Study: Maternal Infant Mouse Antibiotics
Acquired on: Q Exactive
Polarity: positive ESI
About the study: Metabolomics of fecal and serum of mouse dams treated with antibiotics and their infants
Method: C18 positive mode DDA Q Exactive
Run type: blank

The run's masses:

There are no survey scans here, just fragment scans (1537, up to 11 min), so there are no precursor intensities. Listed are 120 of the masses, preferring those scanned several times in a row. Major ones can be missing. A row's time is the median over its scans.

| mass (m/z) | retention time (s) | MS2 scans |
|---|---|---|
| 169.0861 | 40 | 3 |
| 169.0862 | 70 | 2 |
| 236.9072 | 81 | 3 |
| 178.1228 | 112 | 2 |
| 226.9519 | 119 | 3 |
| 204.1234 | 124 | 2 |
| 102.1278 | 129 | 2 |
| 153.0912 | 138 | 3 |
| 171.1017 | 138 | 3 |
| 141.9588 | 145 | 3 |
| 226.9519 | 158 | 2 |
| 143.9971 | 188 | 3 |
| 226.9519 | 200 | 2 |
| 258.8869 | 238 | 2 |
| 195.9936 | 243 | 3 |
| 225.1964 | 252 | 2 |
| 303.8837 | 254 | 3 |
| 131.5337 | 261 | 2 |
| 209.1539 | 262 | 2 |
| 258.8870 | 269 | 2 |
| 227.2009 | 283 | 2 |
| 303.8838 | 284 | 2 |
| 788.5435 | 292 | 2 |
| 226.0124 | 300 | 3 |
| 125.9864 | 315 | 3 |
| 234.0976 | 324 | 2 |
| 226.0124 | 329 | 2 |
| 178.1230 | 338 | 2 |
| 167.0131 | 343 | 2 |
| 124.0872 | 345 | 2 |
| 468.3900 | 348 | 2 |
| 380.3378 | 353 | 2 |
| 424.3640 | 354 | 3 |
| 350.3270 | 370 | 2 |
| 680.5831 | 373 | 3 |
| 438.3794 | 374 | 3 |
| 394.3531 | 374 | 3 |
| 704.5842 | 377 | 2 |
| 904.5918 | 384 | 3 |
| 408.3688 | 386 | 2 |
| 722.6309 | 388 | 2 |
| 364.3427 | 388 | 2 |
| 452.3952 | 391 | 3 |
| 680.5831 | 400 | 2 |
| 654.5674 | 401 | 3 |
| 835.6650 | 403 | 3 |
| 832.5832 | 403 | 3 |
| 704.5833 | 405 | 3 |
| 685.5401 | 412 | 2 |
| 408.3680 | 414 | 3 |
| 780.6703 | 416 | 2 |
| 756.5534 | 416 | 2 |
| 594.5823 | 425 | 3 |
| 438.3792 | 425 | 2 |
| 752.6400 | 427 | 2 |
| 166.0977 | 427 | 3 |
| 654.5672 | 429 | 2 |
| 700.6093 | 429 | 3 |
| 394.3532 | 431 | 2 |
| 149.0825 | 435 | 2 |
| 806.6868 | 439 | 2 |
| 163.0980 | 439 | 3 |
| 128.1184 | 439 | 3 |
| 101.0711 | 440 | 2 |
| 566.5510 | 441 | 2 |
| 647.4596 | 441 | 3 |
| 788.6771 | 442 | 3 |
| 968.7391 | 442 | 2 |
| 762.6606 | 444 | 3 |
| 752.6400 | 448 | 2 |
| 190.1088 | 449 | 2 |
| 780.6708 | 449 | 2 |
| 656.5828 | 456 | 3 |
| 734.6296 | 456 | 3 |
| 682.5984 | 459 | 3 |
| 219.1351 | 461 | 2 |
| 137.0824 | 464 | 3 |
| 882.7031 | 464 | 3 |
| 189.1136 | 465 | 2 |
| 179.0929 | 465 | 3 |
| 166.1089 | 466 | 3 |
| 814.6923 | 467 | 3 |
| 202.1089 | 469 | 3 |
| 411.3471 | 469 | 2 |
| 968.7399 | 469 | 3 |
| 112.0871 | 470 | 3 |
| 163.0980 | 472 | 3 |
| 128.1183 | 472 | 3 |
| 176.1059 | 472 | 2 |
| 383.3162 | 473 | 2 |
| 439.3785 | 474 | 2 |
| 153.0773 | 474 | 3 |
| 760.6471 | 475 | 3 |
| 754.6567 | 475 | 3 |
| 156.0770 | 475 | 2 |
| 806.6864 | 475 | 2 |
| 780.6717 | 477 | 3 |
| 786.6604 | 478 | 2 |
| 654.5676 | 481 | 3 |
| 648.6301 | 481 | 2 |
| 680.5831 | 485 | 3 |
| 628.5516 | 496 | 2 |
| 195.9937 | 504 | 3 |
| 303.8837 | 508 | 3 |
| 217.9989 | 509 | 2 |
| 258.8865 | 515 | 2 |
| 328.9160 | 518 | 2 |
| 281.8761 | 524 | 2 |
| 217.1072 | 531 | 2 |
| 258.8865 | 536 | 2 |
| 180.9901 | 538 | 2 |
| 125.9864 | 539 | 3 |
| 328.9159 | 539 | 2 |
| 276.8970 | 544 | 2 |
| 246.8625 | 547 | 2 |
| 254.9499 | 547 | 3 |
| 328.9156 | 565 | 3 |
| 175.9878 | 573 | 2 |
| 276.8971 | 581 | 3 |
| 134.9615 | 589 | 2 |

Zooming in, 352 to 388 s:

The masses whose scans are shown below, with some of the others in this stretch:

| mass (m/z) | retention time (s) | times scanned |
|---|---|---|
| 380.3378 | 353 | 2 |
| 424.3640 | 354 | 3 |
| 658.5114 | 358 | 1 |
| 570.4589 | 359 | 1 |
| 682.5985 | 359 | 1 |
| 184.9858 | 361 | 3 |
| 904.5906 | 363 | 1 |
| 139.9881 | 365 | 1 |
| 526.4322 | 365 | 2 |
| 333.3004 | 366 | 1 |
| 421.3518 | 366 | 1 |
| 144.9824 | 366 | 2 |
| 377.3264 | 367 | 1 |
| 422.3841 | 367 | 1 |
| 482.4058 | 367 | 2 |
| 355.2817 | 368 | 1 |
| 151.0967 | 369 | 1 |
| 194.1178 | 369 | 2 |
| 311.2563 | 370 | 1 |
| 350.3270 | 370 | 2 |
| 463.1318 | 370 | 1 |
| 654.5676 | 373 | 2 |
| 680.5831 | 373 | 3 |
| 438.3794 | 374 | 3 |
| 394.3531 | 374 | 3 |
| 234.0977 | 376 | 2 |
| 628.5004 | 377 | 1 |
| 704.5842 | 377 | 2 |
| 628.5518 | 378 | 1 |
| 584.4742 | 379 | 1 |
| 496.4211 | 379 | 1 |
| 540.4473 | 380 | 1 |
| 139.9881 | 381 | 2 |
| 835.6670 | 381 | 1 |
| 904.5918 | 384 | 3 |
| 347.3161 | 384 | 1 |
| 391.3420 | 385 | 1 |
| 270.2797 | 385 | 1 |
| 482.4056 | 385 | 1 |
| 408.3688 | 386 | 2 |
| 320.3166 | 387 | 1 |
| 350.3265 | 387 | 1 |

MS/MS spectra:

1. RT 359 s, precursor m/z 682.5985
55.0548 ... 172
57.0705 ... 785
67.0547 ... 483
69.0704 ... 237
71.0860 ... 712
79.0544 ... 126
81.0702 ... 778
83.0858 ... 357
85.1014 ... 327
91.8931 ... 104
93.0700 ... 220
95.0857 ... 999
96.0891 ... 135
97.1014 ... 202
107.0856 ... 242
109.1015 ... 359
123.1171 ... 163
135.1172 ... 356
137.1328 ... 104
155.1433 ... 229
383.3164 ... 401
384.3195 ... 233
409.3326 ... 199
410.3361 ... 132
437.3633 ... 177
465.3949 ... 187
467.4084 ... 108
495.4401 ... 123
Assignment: Likely formula C41H76O6 ([M+NH4]+, ion C41H80NO6+). Class: Glycerolipids.
Peak formulas, by exact mass: 495.4401 C31H59O4+ | 465.3949 C29H53O4+ | 437.3633 C27H49O4+ | 409.3326 C25H45O4+ | 383.3164 C23H43O4+ | 155.1433 C10H19O+ | 137.1328 C10H17+ | 135.1172 C10H15+ | 123.1171 C9H15+ | 109.1015 C8H13+ | 107.0856 C8H11+ | 97.1014 C7H13+ | 95.0857 C7H11+ | 93.0700 C7H9+ | 85.1014 C6H13+ | 83.0858 C6H11+ | 81.0702 C6H9+ | 79.0544 C6H7+ | 71.0860 C5H11+ | 69.0704 C5H9+ | 67.0547 C5H7+ | 57.0705 C4H9+ | 55.0548 C4H7+

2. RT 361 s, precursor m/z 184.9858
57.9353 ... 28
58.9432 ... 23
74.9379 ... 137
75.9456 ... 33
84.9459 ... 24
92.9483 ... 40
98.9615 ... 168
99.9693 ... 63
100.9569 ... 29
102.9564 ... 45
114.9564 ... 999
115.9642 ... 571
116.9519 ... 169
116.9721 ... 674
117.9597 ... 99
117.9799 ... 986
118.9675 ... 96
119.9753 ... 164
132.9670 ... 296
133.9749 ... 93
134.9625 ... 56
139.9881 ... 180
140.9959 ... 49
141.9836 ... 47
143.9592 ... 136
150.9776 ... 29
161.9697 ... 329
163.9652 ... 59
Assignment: Likely inorganic or metal-containing ion.

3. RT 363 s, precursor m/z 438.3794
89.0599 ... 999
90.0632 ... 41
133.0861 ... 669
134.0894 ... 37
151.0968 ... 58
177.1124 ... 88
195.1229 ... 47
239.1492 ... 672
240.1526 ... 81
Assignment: Likely formula C23H48O6 ([M+NH4]+, ion C23H52NO6+). Class: Organooxygen compounds.
Candidates for C23H48O6 [M+NH4]+, with the chance of each: 20% 2-[2-[2-[2-(2-tridecoxyethoxy)ethoxy]ethoxy]ethoxy]ethanol, CCCCCCCCCCCCCOCCOCCOCCOCCOCCO | 11% CCCCCCCCCCCC(C)OCCOCCOCCOCCOCCO (in silico) | 69% not listed
Peak formulas, by exact mass: 239.1492 C10H23O6+ | 195.1229 C8H19O5+ | 151.0968 C6H15O4+

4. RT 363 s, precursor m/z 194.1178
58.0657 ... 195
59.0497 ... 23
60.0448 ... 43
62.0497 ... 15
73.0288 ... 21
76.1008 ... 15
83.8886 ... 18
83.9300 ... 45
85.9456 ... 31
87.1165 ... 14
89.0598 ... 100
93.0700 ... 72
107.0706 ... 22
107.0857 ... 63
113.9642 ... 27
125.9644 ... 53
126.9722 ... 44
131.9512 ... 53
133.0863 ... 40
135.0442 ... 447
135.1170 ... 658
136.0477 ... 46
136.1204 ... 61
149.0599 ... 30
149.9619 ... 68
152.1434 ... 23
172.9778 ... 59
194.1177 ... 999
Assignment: Tentative composition C11H16NO2+.
Peak formulas, by exact mass: 194.1177 C11H16NO2+ (precursor) | 149.0599 C9H9O2+ (C2H7N lost) | 135.1170 C10H15+ (CHNO2 lost) | 135.0442 C8H7O2+ (C3H9N lost) | 107.0857 C8H11+ (C3H5NO2 lost) | 93.0700 C7H9+ | 60.0448 C2H6NO+ | 58.0657 C3H8N+

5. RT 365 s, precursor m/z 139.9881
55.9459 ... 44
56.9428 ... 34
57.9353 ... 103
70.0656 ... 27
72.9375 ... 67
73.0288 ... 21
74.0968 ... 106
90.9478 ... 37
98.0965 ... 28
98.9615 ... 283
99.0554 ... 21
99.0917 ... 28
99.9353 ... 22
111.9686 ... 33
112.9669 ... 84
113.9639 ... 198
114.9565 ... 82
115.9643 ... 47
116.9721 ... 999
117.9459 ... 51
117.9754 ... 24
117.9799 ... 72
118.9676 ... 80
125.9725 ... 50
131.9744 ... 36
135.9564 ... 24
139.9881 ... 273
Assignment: Likely inorganic or metal-containing ion.

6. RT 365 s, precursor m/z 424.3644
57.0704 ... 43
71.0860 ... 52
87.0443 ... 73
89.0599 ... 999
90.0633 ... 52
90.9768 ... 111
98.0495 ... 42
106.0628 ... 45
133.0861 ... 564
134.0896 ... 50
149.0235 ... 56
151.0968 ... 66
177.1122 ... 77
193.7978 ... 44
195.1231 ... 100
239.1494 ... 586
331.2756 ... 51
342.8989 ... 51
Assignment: [M+NH4]+ of C22H46O6; probably Laureth-5, CCCCCCCCCCCCOCCOCCOCCOCCOCCO or a near isomer. Class: Organooxygen compounds.
Candidates for C22H46O6 [M+NH4]+, with the chance of each: 48% Laureth-5, CCCCCCCCCCCCOCCOCCOCCOCCOCCO | 17% CCCCCCCCCCC(C)OCCOCCOCCOCCOCCO | 9% CCCCCCCCCC(CC)OCCOCCOCCOCCOCCO | 4% CCCCCCCC(CCCC)OCCOCCOCCOCCOCCO | 22% not listed
Peak formulas, by exact mass: 239.1494 C10H23O6+ | 195.1231 C8H19O5+ | 151.0968 C6H15O4+ | 87.0443 C4H7O2+ | 71.0860 C5H11+ | 57.0704 C4H9+

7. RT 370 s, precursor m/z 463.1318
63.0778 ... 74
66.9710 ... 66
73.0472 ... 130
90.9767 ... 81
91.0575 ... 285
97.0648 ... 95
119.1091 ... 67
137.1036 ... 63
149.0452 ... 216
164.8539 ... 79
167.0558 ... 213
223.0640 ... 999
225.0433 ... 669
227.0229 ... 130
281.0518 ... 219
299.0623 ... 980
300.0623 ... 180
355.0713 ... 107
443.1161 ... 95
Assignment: Small ions: 149.0452 C5H9O5+, 97.0648 C6H9O+. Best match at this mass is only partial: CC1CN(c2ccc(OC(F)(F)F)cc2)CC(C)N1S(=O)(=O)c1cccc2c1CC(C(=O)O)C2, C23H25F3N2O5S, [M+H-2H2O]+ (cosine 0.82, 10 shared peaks).

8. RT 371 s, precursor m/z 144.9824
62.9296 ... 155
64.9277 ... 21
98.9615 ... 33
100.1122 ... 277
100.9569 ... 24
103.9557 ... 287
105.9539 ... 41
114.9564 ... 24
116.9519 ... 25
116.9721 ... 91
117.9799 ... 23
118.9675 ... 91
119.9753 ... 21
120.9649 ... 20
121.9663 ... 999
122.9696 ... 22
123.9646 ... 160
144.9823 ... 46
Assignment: Likely inorganic or metal-containing ion.

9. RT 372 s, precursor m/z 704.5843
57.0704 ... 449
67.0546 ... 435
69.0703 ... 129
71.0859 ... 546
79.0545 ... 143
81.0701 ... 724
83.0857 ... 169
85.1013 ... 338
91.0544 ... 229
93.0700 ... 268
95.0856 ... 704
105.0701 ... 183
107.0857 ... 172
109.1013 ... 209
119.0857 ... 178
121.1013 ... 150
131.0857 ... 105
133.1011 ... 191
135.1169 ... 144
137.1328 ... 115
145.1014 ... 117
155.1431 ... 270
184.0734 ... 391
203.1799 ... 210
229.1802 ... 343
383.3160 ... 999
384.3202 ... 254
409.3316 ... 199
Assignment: Tentative formulas, best first: C43H78NO6+, score 0.74. The first would be C43H74O6 as [M+NH4]+. Under C43H78NO6+: fragments: 409.3316 C25H45O4+, 383.3160 C23H43O4+, 229.1802 C13H25O3+, 203.1799 C15H23+, 155.1431 C10H19O+, 145.1014 C11H13+, 137.1328 C10H17+, 135.1169 C10H15+, 133.1011 C10H13+, 131.0857 C10H11+, 121.1013 C9H13+, 119.0857 C9H11+, 109.1013 C8H13+, 107.0857 C8H11+, 105.0701 C8H9+, 95.0856 C7H11+, 93.0700 C7H9+, 91.0544 C7H7+, 85.1013 C6H13+, 83.0857 C6H11+, 81.0701 C6H9+, 79.0545 C6H7+, 71.0859 C5H11+, 69.0703 C5H9+, 67.0546 C5H7+, 57.0704 C4H9+.

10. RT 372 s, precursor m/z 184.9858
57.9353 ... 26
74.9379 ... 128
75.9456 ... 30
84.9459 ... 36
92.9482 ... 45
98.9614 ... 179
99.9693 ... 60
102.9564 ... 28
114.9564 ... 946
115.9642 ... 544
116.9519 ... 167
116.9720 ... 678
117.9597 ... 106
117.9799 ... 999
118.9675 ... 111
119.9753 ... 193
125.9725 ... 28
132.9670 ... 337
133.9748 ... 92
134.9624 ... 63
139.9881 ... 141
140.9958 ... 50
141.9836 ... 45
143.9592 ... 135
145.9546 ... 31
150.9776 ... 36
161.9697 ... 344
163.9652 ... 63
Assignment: Likely inorganic or metal-containing ion.

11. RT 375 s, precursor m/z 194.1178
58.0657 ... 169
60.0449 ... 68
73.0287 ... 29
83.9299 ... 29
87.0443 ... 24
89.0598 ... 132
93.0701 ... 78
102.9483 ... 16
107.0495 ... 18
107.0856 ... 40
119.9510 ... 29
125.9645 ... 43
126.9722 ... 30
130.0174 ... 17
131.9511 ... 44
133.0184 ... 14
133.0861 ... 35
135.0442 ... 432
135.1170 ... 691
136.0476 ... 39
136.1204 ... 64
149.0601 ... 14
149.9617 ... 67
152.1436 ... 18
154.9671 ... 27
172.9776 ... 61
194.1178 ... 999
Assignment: Tentative composition C11H16NO2+.
Peak formulas, by exact mass: 194.1178 C11H16NO2+ (precursor) | 135.1170 C10H15+ (CHNO2 lost) | 135.0442 C8H7O2+ (C3H9N lost) | 107.0856 C8H11+ (C3H5NO2 lost) | 93.0701 C7H9+ | 73.0287 C3H5O2+ | 60.0449 C2H6NO+ | 58.0657 C3H8N+

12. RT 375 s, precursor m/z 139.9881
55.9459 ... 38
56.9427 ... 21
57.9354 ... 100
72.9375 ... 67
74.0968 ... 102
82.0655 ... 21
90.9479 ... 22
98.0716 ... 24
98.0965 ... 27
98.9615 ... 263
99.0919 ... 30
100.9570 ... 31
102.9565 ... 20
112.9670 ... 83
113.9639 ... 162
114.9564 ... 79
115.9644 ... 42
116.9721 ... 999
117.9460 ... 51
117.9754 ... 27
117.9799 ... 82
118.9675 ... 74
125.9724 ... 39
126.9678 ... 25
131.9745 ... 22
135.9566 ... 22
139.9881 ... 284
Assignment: Likely inorganic or metal-containing ion.

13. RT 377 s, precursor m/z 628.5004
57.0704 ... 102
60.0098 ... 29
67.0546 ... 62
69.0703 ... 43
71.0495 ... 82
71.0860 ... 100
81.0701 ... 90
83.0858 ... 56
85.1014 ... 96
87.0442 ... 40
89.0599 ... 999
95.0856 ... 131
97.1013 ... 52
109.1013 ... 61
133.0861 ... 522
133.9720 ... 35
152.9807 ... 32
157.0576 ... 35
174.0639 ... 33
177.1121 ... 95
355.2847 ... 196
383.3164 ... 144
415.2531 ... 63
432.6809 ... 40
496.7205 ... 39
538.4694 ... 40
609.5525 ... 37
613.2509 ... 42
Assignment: Likely formula C32H66O10 ([M+NH4]+, ion C32H70NO10+). Class: Organooxygen compounds.
Candidates for C32H66O10 [M+NH4]+, with the chance of each: 46% CCCCCCCCCCCCCCOCCOCCOCCOCCOCCOCCOCCOCCOCCO | 54% not listed
Peak formulas, by exact mass: 177.1121 C8H17O4+ | 133.0861 C6H13O3+ | 109.1013 C8H13+ | 97.1013 C7H13+ | 95.0856 C7H11+ | 89.0599 C4H9O2+ | 85.1014 C6H13+ | 83.0858 C6H11+ | 81.0701 C6H9+ | 71.0860 C5H11+ | 71.0495 C4H7O+ | 69.0703 C5H9+ | 67.0546 C5H7+ | 57.0704 C4H9+

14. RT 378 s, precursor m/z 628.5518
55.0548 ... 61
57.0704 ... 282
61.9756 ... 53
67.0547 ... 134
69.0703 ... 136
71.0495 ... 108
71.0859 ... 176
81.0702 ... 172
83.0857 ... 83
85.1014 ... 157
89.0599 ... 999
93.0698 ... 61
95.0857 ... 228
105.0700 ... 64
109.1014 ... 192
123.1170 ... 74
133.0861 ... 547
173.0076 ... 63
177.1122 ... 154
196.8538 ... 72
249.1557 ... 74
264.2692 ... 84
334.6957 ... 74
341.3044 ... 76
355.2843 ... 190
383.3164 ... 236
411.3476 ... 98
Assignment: Likely formula C37H70O6 ([M+NH4]+, ion C37H74NO6+). Class: Glycerolipids.
Peak formulas, by exact mass: 411.3476 C25H47O4+ | 383.3164 C23H43O4+ | 355.2843 C21H39O4+ | 264.2692 C18H34N+ | 123.1170 C9H15+ | 109.1014 C8H13+ | 105.0700 C8H9+ | 95.0857 C7H11+ | 93.0698 C7H9+ | 85.1014 C6H13+ | 83.0857 C6H11+ | 81.0702 C6H9+ | 71.0859 C5H11+ | 71.0495 C4H7O+ | 69.0703 C5H9+ | 67.0547 C5H7+ | 57.0704 C4H9+ | 55.0548 C4H7+

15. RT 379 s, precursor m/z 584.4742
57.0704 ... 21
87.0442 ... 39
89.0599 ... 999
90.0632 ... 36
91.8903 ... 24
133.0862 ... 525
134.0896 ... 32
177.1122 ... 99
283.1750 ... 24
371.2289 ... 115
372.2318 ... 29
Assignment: [M+NH4]+ of C30H62O9; a weak lead is CCCCCCCCCCCCCCOCCOCCOCCOCCOCCOCCOCCOCCO or something close to it. Class: Organooxygen compounds.
Peak formulas, by exact mass: 371.2289 C16H35O9+ | 177.1122 C8H17O4+ | 133.0862 C6H13O3+ | 89.0599 C4H9O2+

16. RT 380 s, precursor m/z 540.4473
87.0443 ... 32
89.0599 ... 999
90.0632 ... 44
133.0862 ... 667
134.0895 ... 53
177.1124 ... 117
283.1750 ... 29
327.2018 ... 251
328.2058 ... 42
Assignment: [M+NH4]+ of C28H58O8; a weak lead is CCCCCCCCCCCCCCOCCOCCOCCOCCOCCOCCOCCO or something close to it. Class: Organooxygen compounds.
Peak formulas, by exact mass: 327.2018 C14H31O8+

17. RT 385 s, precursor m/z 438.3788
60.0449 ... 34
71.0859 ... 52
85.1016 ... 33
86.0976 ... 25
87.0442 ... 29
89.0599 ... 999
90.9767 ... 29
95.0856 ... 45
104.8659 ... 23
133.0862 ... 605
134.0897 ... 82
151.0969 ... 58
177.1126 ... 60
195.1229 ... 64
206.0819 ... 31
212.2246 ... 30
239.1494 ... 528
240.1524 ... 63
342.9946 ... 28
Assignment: Likely formula C23H48O6 ([M+NH4]+, ion C23H52NO6+). Class: Organooxygen compounds.
Candidates for C23H48O6 [M+NH4]+, with the chance of each: 13% 2-[2-[2-[2-(2-tridecoxyethoxy)ethoxy]ethoxy]ethoxy]ethanol, CCCCCCCCCCCCCOCCOCCOCCOCCOCCO | 8% CCCCCCCCCCCC(C)OCCOCCOCCOCCOCCO (in silico) | 3% CCCCCCCC(CCCCC)OCCOCCOCCOCCOCCO | 76% not listed
Peak formulas, by exact mass: 239.1494 C10H23O6+ | 195.1229 C8H19O5+ | 151.0969 C6H15O4+ | 95.0856 C7H11+ | 71.0859 C5H11+

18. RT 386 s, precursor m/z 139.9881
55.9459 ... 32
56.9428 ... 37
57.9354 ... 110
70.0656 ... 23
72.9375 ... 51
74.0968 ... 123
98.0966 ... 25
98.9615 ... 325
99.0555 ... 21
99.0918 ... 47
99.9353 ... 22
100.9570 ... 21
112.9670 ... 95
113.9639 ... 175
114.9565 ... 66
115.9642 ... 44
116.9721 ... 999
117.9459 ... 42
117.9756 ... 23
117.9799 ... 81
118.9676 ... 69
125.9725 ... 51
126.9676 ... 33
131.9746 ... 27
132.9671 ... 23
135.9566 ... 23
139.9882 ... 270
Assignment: Likely inorganic or metal-containing ion.

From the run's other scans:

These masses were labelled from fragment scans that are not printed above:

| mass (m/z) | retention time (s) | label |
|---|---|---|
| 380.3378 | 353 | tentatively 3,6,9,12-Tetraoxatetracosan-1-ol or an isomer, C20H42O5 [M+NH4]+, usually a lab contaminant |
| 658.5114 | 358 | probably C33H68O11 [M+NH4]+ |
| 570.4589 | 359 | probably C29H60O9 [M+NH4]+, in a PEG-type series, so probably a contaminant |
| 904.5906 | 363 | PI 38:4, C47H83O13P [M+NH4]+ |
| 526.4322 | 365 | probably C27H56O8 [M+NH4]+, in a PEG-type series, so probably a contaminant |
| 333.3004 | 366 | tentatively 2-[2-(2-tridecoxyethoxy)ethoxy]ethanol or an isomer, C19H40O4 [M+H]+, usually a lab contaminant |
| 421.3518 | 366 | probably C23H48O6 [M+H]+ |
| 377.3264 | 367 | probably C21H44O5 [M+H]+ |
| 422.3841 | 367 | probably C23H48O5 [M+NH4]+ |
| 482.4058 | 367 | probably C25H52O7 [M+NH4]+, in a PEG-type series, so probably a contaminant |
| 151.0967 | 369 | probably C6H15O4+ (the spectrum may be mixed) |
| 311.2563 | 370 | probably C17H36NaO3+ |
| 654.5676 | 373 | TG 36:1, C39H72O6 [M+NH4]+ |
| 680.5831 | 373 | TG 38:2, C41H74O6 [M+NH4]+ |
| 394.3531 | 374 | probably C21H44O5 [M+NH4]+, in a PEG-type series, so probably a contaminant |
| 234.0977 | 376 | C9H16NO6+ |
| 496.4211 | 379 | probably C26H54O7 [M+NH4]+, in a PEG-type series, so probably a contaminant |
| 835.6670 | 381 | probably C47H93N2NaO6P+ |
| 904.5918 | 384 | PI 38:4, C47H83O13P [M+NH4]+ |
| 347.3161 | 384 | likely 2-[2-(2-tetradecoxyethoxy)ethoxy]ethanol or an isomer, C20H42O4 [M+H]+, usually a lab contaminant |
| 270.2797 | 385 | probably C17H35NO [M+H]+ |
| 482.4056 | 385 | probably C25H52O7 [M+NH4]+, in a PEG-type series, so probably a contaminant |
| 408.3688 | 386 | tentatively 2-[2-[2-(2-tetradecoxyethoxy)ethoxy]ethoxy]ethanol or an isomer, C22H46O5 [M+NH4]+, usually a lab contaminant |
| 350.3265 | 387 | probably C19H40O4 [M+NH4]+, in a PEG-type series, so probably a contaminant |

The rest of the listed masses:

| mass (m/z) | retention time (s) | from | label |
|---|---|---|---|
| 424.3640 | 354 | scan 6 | likely Laureth-5 or an isomer, C22H46O6 [M+NH4]+, usually a lab contaminant |
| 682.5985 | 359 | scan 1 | probably C41H76O6 [M+NH4]+ |
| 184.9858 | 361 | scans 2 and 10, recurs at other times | probably an inorganic or metal-containing ion (perhaps background, or a peak's tail) |
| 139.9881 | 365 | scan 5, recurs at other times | probably an inorganic or metal-containing ion (perhaps background, or a peak's tail) |
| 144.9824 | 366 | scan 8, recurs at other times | probably an inorganic or metal-containing ion (perhaps background, or a peak's tail) |
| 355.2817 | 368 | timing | probably [M+Na]+ of the molecule that gives 333.3004 (tentatively 2-[2-(2-tridecoxyethoxy)ethoxy]ethanol or an isomer), usually a lab contaminant |
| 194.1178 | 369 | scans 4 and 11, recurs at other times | tentatively C11H16NO2+ (perhaps background, or a peak's tail) |
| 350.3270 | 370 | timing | probably [M+NH4]+ of the molecule that gives 333.3004 (tentatively 2-[2-(2-tridecoxyethoxy)ethoxy]ethanol or an isomer), usually a lab contaminant |
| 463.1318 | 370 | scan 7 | unknown |
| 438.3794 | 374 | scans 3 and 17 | probably C23H48O6 [M+NH4]+, in a PEG-type series, so probably a contaminant |
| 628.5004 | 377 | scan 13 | probably C32H66O10 [M+NH4]+, in a PEG-type series, so probably a contaminant |
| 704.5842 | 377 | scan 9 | unknown |
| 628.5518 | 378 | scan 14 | probably C37H70O6 [M+NH4]+ |
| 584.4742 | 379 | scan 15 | tentatively CCCCCCCCCCCCCCOCCOCCOCCOCCOCCOCCOCCOCCO or an isomer, C30H62O9 [M+NH4]+, usually a lab contaminant |
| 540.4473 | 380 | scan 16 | tentatively CCCCCCCCCCCCCCOCCOCCOCCOCCOCCOCCOCCO or an isomer, C28H58O8 [M+NH4]+, usually a lab contaminant |
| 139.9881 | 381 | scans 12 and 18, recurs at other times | probably an inorganic or metal-containing ion (perhaps background, or a peak's tail) |
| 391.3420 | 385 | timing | probably [M+H]+ of the molecule that gives 408.3688 (C22H46O5), usually a lab contaminant |
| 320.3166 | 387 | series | likely a PEG-type polymer or detergent, one of a series 44.026 Da apart in neutral mass |

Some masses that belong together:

- At 366 s, 3 masses probably come from one molecule, tentatively 2-[2-(2-tridecoxyethoxy)ethoxy]ethanol or an isomer (C19H40O4), usually a lab contaminant: 333.3004 [M+H]+, 355.2817 [M+Na]+ and 350.3270 [M+NH4]+.
- At 386 s, 2 masses probably come from one molecule, tentatively 2-[2-[2-(2-tetradecoxyethoxy)ethoxy]ethoxy]ethanol or an isomer (C22H46O5), usually a lab contaminant: 408.3688 [M+NH4]+ and 391.3420 [M+H]+.